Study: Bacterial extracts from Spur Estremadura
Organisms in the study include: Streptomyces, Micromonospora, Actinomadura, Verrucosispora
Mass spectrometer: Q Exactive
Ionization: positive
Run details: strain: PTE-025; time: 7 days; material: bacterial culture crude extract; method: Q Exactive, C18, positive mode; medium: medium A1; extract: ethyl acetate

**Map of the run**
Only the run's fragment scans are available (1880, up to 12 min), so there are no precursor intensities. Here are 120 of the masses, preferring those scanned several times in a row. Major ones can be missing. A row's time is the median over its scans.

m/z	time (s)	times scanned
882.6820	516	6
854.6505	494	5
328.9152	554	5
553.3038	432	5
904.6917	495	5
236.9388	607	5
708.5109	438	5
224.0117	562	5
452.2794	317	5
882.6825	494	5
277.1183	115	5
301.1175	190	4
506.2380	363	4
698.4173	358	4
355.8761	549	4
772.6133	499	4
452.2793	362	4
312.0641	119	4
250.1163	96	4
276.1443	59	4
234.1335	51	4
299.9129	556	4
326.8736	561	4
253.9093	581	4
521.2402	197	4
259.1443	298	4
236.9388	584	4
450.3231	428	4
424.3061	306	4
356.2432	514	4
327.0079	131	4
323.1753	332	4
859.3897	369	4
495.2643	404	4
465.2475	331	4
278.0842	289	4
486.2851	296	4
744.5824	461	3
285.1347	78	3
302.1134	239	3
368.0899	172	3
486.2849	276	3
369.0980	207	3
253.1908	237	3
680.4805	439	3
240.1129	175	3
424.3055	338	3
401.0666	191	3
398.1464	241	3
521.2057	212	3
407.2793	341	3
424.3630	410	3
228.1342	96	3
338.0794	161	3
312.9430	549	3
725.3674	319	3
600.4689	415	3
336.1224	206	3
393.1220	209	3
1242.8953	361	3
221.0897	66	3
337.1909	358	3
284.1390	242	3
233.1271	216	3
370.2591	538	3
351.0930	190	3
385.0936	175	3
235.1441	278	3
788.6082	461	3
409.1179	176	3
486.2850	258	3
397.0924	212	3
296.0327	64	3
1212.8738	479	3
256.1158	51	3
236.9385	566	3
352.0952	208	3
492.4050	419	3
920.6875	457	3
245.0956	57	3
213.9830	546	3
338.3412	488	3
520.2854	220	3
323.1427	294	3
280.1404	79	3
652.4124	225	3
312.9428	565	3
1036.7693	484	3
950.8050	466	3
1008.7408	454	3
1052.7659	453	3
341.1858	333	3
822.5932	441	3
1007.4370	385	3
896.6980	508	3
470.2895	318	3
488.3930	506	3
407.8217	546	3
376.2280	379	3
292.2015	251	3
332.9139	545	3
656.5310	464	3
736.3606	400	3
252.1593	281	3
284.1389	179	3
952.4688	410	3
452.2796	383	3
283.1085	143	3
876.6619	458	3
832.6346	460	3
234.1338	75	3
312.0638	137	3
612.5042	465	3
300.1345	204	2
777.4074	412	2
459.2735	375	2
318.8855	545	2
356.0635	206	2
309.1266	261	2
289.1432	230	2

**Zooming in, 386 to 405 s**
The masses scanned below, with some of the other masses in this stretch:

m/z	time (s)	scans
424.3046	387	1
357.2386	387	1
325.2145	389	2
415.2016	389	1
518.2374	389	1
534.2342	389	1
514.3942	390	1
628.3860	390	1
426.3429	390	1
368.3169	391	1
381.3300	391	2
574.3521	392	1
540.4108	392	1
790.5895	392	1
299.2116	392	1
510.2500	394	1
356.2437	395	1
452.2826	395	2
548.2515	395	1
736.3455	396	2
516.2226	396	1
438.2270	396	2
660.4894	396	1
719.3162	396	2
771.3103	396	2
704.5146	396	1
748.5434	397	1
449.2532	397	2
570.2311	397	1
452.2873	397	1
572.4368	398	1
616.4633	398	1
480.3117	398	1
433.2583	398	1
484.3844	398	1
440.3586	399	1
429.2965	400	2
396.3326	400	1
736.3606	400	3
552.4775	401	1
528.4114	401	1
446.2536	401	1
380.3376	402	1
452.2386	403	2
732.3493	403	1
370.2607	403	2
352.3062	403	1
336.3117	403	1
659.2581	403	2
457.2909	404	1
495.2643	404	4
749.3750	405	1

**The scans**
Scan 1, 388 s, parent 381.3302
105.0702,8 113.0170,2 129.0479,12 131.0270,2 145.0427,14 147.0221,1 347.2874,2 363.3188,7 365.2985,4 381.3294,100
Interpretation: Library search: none. Formula: undetermined. Mass differences fit H2O to 363.3188. Fragments with one fitting formula: 105.0702 C8H9+.

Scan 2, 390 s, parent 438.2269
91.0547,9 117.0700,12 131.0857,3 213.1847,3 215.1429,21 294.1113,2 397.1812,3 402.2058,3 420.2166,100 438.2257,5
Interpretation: Tentative composition C26H32NO5+. Estimated probability 0.87.
Peak formulas, by exact mass: 438.2257 = precursor; 420.2166 = C26H30NO4+; 215.1429 = C15H19O+; 117.0700 = C9H9+; 91.0547 = C7H7+

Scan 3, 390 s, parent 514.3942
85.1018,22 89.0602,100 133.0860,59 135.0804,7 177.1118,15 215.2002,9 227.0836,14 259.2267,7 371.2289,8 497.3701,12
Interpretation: Tentatively CCCCCCCCCOCCOCCOCCOCCOCCOCCOCCOCCO (C25H52O9, [M+NH4]+). Estimated probability 0.63.
Structure candidates for C25H52O9 [M+NH4]+, most likely first: CCCCCCCCCOCCOCCOCCOCCOCCOCCOCCOCCO 63%; not listed 37%
Peak formulas, by exact mass: 497.3701 = C25H53O9+; 371.2289 = C16H35O9+; 259.2267 = C15H31O3+; 215.2002 = C13H27O2+; 177.1118 = C8H17O4+; 135.0804 = C9H11O+; 133.0860 = C6H13O3+; 89.0602 = C4H9O2+; 85.1018 = C6H13+

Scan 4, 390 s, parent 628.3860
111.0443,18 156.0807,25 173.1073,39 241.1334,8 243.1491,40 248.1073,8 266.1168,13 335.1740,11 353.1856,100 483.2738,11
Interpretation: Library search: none. Formula: undetermined. Fragments with one fitting formula: 173.1073 C11H13N2+, 156.0807 C11H10N+.

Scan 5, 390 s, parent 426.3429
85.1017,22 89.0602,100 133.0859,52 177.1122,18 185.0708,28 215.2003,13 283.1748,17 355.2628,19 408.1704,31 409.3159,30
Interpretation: Tentatively CCCCCCCCCOCCOCCOCCOCCOCCOCCO (C21H44O7, [M+NH4]+). Estimated probability 0.62. Likely class: Organooxygen compounds.
Structure candidates for C21H44O7 [M+NH4]+, most likely first: CCCCCCCCCOCCOCCOCCOCCOCCOCCO 62%; not listed 38%
Peak formulas, by exact mass: 409.3159 = C21H45O7+; 283.1748 = C12H27O7+; 215.2003 = C13H27O2+; 177.1122 = C8H17O4+; 133.0859 = C6H13O3+; 89.0602 = C4H9O2+; 85.1017 = C6H13+

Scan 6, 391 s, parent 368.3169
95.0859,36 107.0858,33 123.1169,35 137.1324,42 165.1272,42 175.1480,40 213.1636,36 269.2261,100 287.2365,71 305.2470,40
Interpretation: Tentative composition C22H42NO3+. Estimated probability 0.53.
Peak formulas, by exact mass: 305.2470 = C20H33O2+; 287.2365 = C20H31O+; 269.2261 = C20H29+; 175.1480 = C13H19+; 165.1272 = C11H17O+; 137.1324 = C10H17+; 123.1169 = C9H15+; 107.0858 = C8H11+; 95.0859 = C7H11+

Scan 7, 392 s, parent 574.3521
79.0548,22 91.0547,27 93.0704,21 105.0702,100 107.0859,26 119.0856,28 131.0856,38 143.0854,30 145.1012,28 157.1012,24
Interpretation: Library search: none. Candidate ion formulas, none certain: C36H48NO5+ 0.42; C29H53NO8P+ 0.14. Fragments with one fitting formula: 157.1012 C12H13+, 145.1012 C11H13+, 143.0854 C11H11+, 131.0856 C10H11+, 119.0856 C9H11+, 107.0859 C8H11+, 105.0702 C8H9+, 93.0704 C7H9+, 91.0547 C7H7+, 79.0548 C6H7+.

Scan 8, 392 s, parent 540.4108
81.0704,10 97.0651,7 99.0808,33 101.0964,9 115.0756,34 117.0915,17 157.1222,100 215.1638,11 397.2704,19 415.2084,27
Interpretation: C27H58NO9+; most likely C27H54O9 as [M+NH4]+. No structure assigned. Estimated probability 0.94. Likely class: Organooxygen compounds.
Structure candidates for C27H54O9 [M+NH4]+, most likely first: C=CCOCC(C)OCC(C)OCC(C)OCC(C)OCC(C)OCC(C)OCC(C)OCC(C)O (in silico) 20%; not listed 80%
Peak formulas, by exact mass: 215.1638 = C12H23O3+; 157.1222 = C9H17O2+; 117.0915 = C6H13O2+; 115.0756 = C6H11O2+; 101.0964 = C6H13O+; 99.0808 = C6H11O+; 97.0651 = C6H9O+; 81.0704 = C6H9+

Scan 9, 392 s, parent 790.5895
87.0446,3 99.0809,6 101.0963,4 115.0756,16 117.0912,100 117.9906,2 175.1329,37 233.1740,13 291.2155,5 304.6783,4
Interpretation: [M+NH4]+ of C39H80O14, probably CC(O)COC(C)COC(C)COC(C)COC(C)COC(C)COC(C)COC(C)COC(C)COC(C)COC(C)COC(C)COC(C)CO. Estimated probability 0.75. Likely class: Organooxygen compounds.
Structure candidates for C39H80O14 [M+NH4]+, most likely first: CC(O)COC(C)COC(C)COC(C)COC(C)COC(C)COC(C)COC(C)COC(C)COC(C)COC(C)COC(C)COC(C)CO 75%; not listed 25%
Peak formulas, by exact mass: 291.2155 = C15H31O5+; 233.1740 = C12H25O4+; 175.1329 = C9H19O3+; 117.0912 = C6H13O2+; 115.0756 = C6H11O2+; 101.0963 = C6H13O+; 99.0809 = C6H11O+

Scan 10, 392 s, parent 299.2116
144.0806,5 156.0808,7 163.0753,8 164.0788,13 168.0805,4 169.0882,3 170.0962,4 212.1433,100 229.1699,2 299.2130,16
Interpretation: C19H27N2O+; most likely C19H26N2O as [M+H]+. No structure assigned. Estimated probability 0.99.
Structure candidates for C19H26N2O [M+H]+, most likely first: CCCC(=O)N1CCc2c([nH]c3ccccc23)C1CC(C)C 19%; CCCC=Cc1[nH]c2ccccc2c1CCNC(=O)CCC (in silico) 3%; not listed 78%
Peak formulas, by exact mass: 299.2130 = precursor; 212.1433 = C15H18N+; 170.0962 = C12H12N+; 168.0805 = C12H10N+; 156.0808 = C11H10N+; 144.0806 = C10H10N+

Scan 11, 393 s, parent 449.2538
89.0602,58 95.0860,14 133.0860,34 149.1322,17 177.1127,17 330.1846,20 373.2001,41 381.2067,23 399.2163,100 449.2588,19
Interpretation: Composition C25H37O7+; not identified further. Estimated probability 0.90.
Peak formulas, by exact mass: 449.2588 = precursor; 399.2163 = C24H31O5+; 381.2067 = C24H29O4+; 373.2001 = C22H29O5+; 330.1846 = C20H26O4+•; 149.1322 = C11H17+; 95.0860 = C7H11+

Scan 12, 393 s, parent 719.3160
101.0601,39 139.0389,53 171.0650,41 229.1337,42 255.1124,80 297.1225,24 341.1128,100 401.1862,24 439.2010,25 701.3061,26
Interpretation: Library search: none. Candidate ion formulas, none certain: C39H47N2O11+ 0.20. Mass differences fit H2O to 701.3061. Fragments with one fitting formula: 101.0601 C5H9O2+.

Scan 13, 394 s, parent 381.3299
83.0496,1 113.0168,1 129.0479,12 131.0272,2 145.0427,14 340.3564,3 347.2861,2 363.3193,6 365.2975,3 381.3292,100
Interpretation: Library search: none. Formula: undetermined. Mass differences fit H2O to 363.3193. Fragments with one fitting formula: 83.0496 C5H7O+.

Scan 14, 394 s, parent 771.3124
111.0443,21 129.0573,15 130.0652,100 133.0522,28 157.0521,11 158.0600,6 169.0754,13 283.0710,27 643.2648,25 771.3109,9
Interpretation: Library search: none. Formula: undetermined. Fragments with one fitting formula: 130.0652 C9H8N+.

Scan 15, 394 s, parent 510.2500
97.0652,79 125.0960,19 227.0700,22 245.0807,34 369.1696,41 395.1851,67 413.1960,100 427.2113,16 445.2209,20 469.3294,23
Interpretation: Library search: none. Candidate ion formulas, none certain: C29H36NO7+ 0.26. Fragments with one fitting formula: 97.0652 C6H9O+.

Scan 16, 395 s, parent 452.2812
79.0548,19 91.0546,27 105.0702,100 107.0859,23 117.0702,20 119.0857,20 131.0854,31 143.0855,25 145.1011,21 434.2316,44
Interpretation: C28H38NO4+; most likely C28H37NO4 as [M+H]+. No structure assigned. Estimated probability 0.90.
Peak formulas, by exact mass: 145.1011 = C11H13+; 143.0855 = C11H11+; 131.0854 = C10H11+; 119.0857 = C9H11+; 117.0702 = C9H9+; 107.0859 = C8H11+; 105.0702 = C8H9+; 91.0546 = C7H7+; 79.0548 = C6H7+

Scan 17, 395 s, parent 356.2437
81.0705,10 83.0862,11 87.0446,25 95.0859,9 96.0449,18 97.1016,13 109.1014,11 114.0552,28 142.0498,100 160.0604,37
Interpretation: C19H34NO5+; most likely C19H33NO5 as [M+H]+. No structure assigned. Estimated probability 0.83.
Peak formulas, by exact mass: 160.0604 = C6H10NO4+; 142.0498 = C6H8NO3+; 114.0552 = C5H8NO2+; 109.1014 = C8H13+; 97.1016 = C7H13+; 96.0449 = C5H6NO+; 95.0859 = C7H11+; 87.0446 = C4H7O2+; 83.0862 = C6H11+; 81.0705 = C6H9+

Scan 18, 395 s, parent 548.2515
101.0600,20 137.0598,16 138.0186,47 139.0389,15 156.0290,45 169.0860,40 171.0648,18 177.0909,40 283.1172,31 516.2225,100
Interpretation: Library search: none. Candidate ion formulas, none certain: C28H38NO10+ 0.16. Fragments with one fitting formula: 101.0600 C5H9O2+.

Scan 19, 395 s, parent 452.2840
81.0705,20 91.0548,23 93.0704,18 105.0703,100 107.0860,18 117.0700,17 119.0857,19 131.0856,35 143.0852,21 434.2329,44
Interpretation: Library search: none. Formula: undetermined. Fragments with one fitting formula: 143.0852 C11H11+, 131.0856 C10H11+, 119.0857 C9H11+, 117.0700 C9H9+, 107.0860 C8H11+, 105.0703 C8H9+, 93.0704 C7H9+, 91.0548 C7H7+, 81.0705 C6H9+.

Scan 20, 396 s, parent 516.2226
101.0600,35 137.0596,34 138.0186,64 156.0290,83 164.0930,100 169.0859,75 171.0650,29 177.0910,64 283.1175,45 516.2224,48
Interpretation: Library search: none. Formula: undetermined. Fragments with one fitting formula: 101.0600 C5H9O2+.

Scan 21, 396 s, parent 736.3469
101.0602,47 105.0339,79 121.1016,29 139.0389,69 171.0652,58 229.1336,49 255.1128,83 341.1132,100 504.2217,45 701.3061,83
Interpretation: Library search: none. Formula: undetermined. Fragments with one fitting formula: 121.1016 C9H13+, 101.0602 C5H9O2+.

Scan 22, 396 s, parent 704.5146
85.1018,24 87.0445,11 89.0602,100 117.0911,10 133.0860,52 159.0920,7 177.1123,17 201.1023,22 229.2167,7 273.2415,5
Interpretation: Tentatively CCCCCCCCCCOCCOCCOCCOCCOCCOCCOCCOCCOCCOCCOCCOCCO or a related isomer (C34H70O13, [M+NH4]+). Estimated probability 0.53. Likely class: Organooxygen compounds.
Peak formulas, by exact mass: 273.2415 = C16H33O3+; 229.2167 = C14H29O2+; 177.1123 = C8H17O4+; 133.0860 = C6H13O3+; 117.0911 = C6H13O2+; 89.0602 = C4H9O2+; 87.0445 = C4H7O2+; 85.1018 = C6H13+

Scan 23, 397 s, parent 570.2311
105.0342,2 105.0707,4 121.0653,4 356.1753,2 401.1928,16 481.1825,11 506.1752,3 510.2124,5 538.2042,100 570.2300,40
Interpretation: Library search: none. Candidate ion formulas, none certain: C28H37NNaO10+ 0.11. Mass differences fit CH4O to 538.2042.

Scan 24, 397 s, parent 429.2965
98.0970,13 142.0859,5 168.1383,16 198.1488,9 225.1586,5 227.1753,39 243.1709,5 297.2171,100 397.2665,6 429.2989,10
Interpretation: Tentative composition C22H41N2O6+. This scan alone may not settle the call. Estimated probability 0.78.
Peak formulas, by exact mass: 429.2989 = precursor; 297.2171 = C16H29N2O3+; 243.1709 = C12H23N2O3+; 227.1753 = C12H23N2O2+; 198.1488 = C11H20NO2+; 168.1383 = C10H18NO+; 142.0859 = C7H12NO2+; 98.0970 = C6H12N+

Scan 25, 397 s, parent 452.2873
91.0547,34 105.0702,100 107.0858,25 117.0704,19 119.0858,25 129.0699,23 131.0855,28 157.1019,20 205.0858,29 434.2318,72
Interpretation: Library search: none. Formula: undetermined. Fragments with one fitting formula: 157.1019 C12H13+, 131.0855 C10H11+, 129.0699 C10H9+, 119.0858 C9H11+, 117.0704 C9H9+, 107.0858 C8H11+, 105.0702 C8H9+, 91.0547 C7H7+.

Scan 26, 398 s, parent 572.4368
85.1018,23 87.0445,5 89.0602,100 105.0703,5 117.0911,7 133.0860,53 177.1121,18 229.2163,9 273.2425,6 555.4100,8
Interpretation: Tentatively CCCCCCCCCCOCCOCCOCCOCCOCCOCCOCCOCCOCCO or a related isomer (C28H58O10, [M+NH4]+). Estimated probability 0.52. Likely class: Organooxygen compounds.
Peak formulas, by exact mass: 555.4100 = C28H59O10+; 273.2425 = C16H33O3+; 229.2163 = C14H29O2+; 177.1121 = C8H17O4+; 133.0860 = C6H13O3+; 117.0911 = C6H13O2+; 105.0703 = C8H9+; 89.0602 = C4H9O2+; 87.0445 = C4H7O2+; 85.1018 = C6H13+

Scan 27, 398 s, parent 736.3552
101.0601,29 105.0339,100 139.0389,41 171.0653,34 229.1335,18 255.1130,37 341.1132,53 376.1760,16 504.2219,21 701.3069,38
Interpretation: Tentative composition C37H54NO14+. Another ion of the same compound would help confirm this. Estimated probability 0.69.
Peak formulas, by exact mass: 504.2219 = C26H34NO9+; 376.1760 = C20H26NO6+; 171.0653 = C8H11O4+; 139.0389 = C7H7O3+; 105.0339 = C7H5O+; 101.0601 = C5H9O2+

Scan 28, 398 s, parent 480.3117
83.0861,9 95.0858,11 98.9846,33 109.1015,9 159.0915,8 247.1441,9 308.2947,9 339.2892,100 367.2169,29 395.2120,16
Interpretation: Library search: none. Formula: undetermined. Fragments with one fitting formula: 159.0915 C10H11N2+, 109.1015 C8H13+, 95.0858 C7H11+, 83.0861 C6H11+.

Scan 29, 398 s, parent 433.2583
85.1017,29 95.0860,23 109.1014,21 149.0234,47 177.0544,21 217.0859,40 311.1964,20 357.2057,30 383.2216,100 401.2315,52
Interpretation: Tentative composition C25H37O6+. Estimated probability 0.90.
Peak formulas, by exact mass: 401.2315 = C24H33O5+; 383.2216 = C24H31O4+; 357.2057 = C22H29O4+; 217.0859 = C13H13O3+; 177.0544 = C10H9O3+; 149.0234 = C8H5O3+; 109.1014 = C8H13+; 95.0860 = C7H11+; 85.1017 = C6H13+

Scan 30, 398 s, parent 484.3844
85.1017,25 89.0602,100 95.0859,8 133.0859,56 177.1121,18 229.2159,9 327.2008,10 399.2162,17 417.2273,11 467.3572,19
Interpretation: Tentatively CCCCCCCCCCOCCOCCOCCOCCOCCOCCOCCO or a related isomer (C24H50O8, [M+NH4]+). Estimated probability 0.63. Likely class: Organooxygen compounds.
Peak formulas, by exact mass: 467.3572 = C24H51O8+; 327.2008 = C14H31O8+; 229.2159 = C14H29O2+; 177.1121 = C8H17O4+; 133.0859 = C6H13O3+; 95.0859 = C7H11+; 89.0602 = C4H9O2+; 85.1017 = C6H13+

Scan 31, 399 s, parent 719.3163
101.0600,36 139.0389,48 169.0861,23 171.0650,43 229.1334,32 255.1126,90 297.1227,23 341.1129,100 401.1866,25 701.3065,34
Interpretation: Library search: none. Candidate ion formulas, none certain: C39H47N2O11+ 0.27. Mass differences fit H2O to 701.3065. Fragments with one fitting formula: 101.0600 C5H9O2+.

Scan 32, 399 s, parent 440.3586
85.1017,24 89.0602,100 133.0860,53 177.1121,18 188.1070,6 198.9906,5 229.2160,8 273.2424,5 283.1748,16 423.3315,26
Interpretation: C22H50NO7+; most likely C22H46O7 as [M+NH4]+. No structure assigned. Estimated probability 0.99.
Structure candidates for C22H46O7 [M+NH4]+, most likely first: CCCCCCCCCCOCCOCCOCCOCCOCCOCCO 45%; CC(C)CCCCCCCOCCOCCOCCOCCOCCOCCO 6%; not listed 49%
Peak formulas, by exact mass: 423.3315 = C22H47O7+; 283.1748 = C12H27O7+; 229.2160 = C14H29O2+; 177.1121 = C8H17O4+; 133.0860 = C6H13O3+; 89.0602 = C4H9O2+; 85.1017 = C6H13+

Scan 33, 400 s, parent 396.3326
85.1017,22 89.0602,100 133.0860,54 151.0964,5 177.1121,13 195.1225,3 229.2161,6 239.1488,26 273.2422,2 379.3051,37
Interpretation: Tentatively 2-[2-[2-[2-(2-decoxyethoxy)ethoxy]ethoxy]ethoxy]ethanol, CCCCCCCCCCOCCOCCOCCOCCOCCO or a related isomer (C20H42O6, [M+NH4]+). Estimated probability 0.51.
Peak formulas, by exact mass: 379.3051 = C20H43O6+; 239.1488 = C10H23O6+; 177.1121 = C8H17O4+; 151.0964 = C6H15O4+; 133.0860 = C6H13O3+; 89.0602 = C4H9O2+; 85.1017 = C6H13+

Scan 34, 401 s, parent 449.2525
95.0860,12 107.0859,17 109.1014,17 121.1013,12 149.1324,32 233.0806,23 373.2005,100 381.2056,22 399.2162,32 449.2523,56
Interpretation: Tentative composition C25H37O7+. Estimated probability 0.59.
Peak formulas, by exact mass: 449.2523 = precursor; 399.2162 = C24H31O5+; 381.2056 = C24H29O4+; 373.2005 = C22H29O5+; 233.0806 = C13H13O4+; 149.1324 = C11H17+; 121.1013 = C9H13+; 109.1014 = C8H13+; 107.0859 = C8H11+; 95.0860 = C7H11+

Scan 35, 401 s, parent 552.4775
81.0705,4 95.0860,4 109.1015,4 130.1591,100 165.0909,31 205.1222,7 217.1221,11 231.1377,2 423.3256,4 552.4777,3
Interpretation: Tentative composition C37H62NO2+. Estimated probability 0.59.
Peak formulas, by exact mass: 552.4777 = precursor; 423.3256 = C29H43O2+; 217.1221 = C14H17O2+; 205.1222 = C13H17O2+; 165.0909 = C10H13O2+; 130.1591 = C8H20N+; 81.0705 = C6H9+

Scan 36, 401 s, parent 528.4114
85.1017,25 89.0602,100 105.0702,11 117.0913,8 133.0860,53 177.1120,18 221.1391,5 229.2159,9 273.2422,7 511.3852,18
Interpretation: C26H58NO9+; most likely C26H54O9 as [M+NH4]+. No structure assigned. Estimated probability 0.98. Likely class: Organooxygen compounds.
Structure candidates for C26H54O9 [M+NH4]+, most likely first: CCCCCCCCCCOCCOCCOCCOCCOCCOCCOCCOCCO 46%; CC(C)CCCCCCCOCCOCCOCCOCCOCCOCCOCCOCCO 5%; not listed 49%
Peak formulas, by exact mass: 511.3852 = C26H55O9+; 273.2422 = C16H33O3+; 229.2159 = C14H29O2+; 221.1391 = C10H21O5+; 177.1120 = C8H17O4+; 133.0860 = C6H13O3+; 117.0913 = C6H13O2+; 105.0702 = C8H9+; 89.0602 = C4H9O2+; 85.1017 = C6H13+

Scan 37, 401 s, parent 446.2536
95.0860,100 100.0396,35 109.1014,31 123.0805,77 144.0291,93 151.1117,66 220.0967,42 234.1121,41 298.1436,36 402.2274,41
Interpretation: Tentative composition C25H36NO6+. Estimated probability 0.59.
Peak formulas, by exact mass: 402.2274 = C23H32NO5+; 298.1436 = C18H20NO3+; 234.1121 = C13H16NO3+; 220.0967 = C12H14NO3+; 151.1117 = C10H15O+; 123.0805 = C8H11O+; 109.1014 = C8H13+; 95.0860 = C7H11+

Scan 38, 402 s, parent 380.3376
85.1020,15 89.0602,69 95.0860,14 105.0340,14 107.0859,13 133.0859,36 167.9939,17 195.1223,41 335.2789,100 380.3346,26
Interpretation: Tentatively 3,6,9,12-Tetraoxatetracosan-1-ol, CCCCCCCCCCCCOCCOCCOCCOCCO or a related isomer (C20H42O5, [M+NH4]+). This scan alone may not settle the call. Estimated probability 0.53.
Peak formulas, by exact mass: 380.3346 = precursor; 335.2789 = C18H39O5+; 195.1223 = C8H19O5+; 107.0859 = C8H11+; 95.0860 = C7H11+; 85.1020 = C6H13+

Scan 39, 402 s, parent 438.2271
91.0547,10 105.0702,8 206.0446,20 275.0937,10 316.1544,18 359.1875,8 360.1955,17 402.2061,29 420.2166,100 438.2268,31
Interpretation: Composition C26H32NO5+; not identified further. Estimated probability 0.97.
Peak formulas, by exact mass: 438.2268 = precursor; 420.2166 = C26H30NO4+; 402.2061 = C26H28NO3+; 360.1955 = C24H26NO2+; 359.1875 = C21H27O5+; 316.1544 = C18H22NO4+; 275.0937 = C18H13NO2+•; 206.0446 = C10H8NO4+; 105.0702 = C8H9+; 91.0547 = C7H7+

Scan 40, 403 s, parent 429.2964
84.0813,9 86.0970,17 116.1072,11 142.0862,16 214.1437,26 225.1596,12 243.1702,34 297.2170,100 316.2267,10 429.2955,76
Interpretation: C22H41N2O6+; most likely C22H40N2O6 as [M+H]+. No structure assigned. Estimated probability 0.76.
Peak formulas, by exact mass: 429.2955 = precursor; 316.2267 = C20H30NO2+; 297.2170 = C16H29N2O3+; 243.1702 = C12H23N2O3+; 225.1596 = C12H21N2O2+; 214.1437 = C11H20NO3+; 142.0862 = C7H12NO2+; 116.1072 = C6H14NO+; 86.0970 = C5H12N+; 84.0813 = C5H10N+

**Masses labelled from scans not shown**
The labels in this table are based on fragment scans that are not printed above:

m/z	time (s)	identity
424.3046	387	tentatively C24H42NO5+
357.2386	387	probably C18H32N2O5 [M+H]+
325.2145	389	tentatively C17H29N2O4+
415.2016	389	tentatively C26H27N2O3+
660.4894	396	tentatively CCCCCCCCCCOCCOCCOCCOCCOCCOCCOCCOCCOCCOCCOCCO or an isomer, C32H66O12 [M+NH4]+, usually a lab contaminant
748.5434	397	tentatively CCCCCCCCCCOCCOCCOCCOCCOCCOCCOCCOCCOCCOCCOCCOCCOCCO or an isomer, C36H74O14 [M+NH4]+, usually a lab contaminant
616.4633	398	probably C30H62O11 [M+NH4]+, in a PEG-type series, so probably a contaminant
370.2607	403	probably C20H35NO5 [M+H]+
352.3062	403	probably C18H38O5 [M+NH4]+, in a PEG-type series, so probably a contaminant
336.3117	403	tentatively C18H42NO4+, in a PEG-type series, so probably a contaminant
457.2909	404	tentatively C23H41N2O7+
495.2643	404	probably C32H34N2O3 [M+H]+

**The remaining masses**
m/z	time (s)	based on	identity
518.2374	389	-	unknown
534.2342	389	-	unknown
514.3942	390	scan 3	tentatively CCCCCCCCCOCCOCCOCCOCCOCCOCCOCCOCCO, C25H52O9 [M+NH4]+, usually a lab contaminant
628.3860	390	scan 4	unknown
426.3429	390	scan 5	tentatively CCCCCCCCCOCCOCCOCCOCCOCCOCCO, C21H44O7 [M+NH4]+, usually a lab contaminant
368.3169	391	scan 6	tentatively C22H42NO3+
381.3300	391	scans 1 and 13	unknown
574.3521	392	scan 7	unknown
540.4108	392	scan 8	probably C27H54O9 [M+NH4]+
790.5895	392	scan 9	likely CC(O)COC(C)COC(C)COC(C)COC(C)COC(C)COC(C)COC(C)COC(C)COC(C)COC(C)COC(C)COC(C)CO, C39H80O14 [M+NH4]+, usually a lab contaminant
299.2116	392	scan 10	probably C19H26N2O [M+H]+
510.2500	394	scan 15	unknown
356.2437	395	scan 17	probably C19H33NO5 [M+H]+
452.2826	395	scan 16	probably C28H37NO4 [M+H]+
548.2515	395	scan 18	unknown
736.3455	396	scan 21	unknown
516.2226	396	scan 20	unknown
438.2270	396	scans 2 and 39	tentatively C26H32NO5+
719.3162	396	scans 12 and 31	unknown
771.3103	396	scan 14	unknown
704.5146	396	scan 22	tentatively CCCCCCCCCCOCCOCCOCCOCCOCCOCCOCCOCCOCCOCCOCCOCCO or an isomer, C34H70O13 [M+NH4]+, usually a lab contaminant
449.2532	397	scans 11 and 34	C25H37O7+
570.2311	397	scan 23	unknown
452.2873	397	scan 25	unknown
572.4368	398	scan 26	tentatively CCCCCCCCCCOCCOCCOCCOCCOCCOCCOCCOCCOCCO or an isomer, C28H58O10 [M+NH4]+, usually a lab contaminant
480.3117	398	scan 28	unknown
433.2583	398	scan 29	tentatively C25H37O6+
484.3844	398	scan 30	tentatively CCCCCCCCCCOCCOCCOCCOCCOCCOCCOCCO or an isomer, C24H50O8 [M+NH4]+, usually a lab contaminant
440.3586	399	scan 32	probably C22H46O7 [M+NH4]+, in a PEG-type series, so probably a contaminant
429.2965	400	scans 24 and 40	probably C22H40N2O6 [M+H]+
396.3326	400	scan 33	tentatively 2-[2-[2-[2-(2-decoxyethoxy)ethoxy]ethoxy]ethoxy]ethanol or an isomer, C20H42O6 [M+NH4]+, usually a lab contaminant
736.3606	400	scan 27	tentatively C37H54NO14+
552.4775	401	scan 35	tentatively C37H62NO2+
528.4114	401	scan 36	probably C26H54O9 [M+NH4]+, in a PEG-type series, so probably a contaminant
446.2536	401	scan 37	tentatively C25H36NO6+
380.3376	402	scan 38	tentatively 3,6,9,12-Tetraoxatetracosan-1-ol or an isomer, C20H42O5 [M+NH4]+, usually a lab contaminant
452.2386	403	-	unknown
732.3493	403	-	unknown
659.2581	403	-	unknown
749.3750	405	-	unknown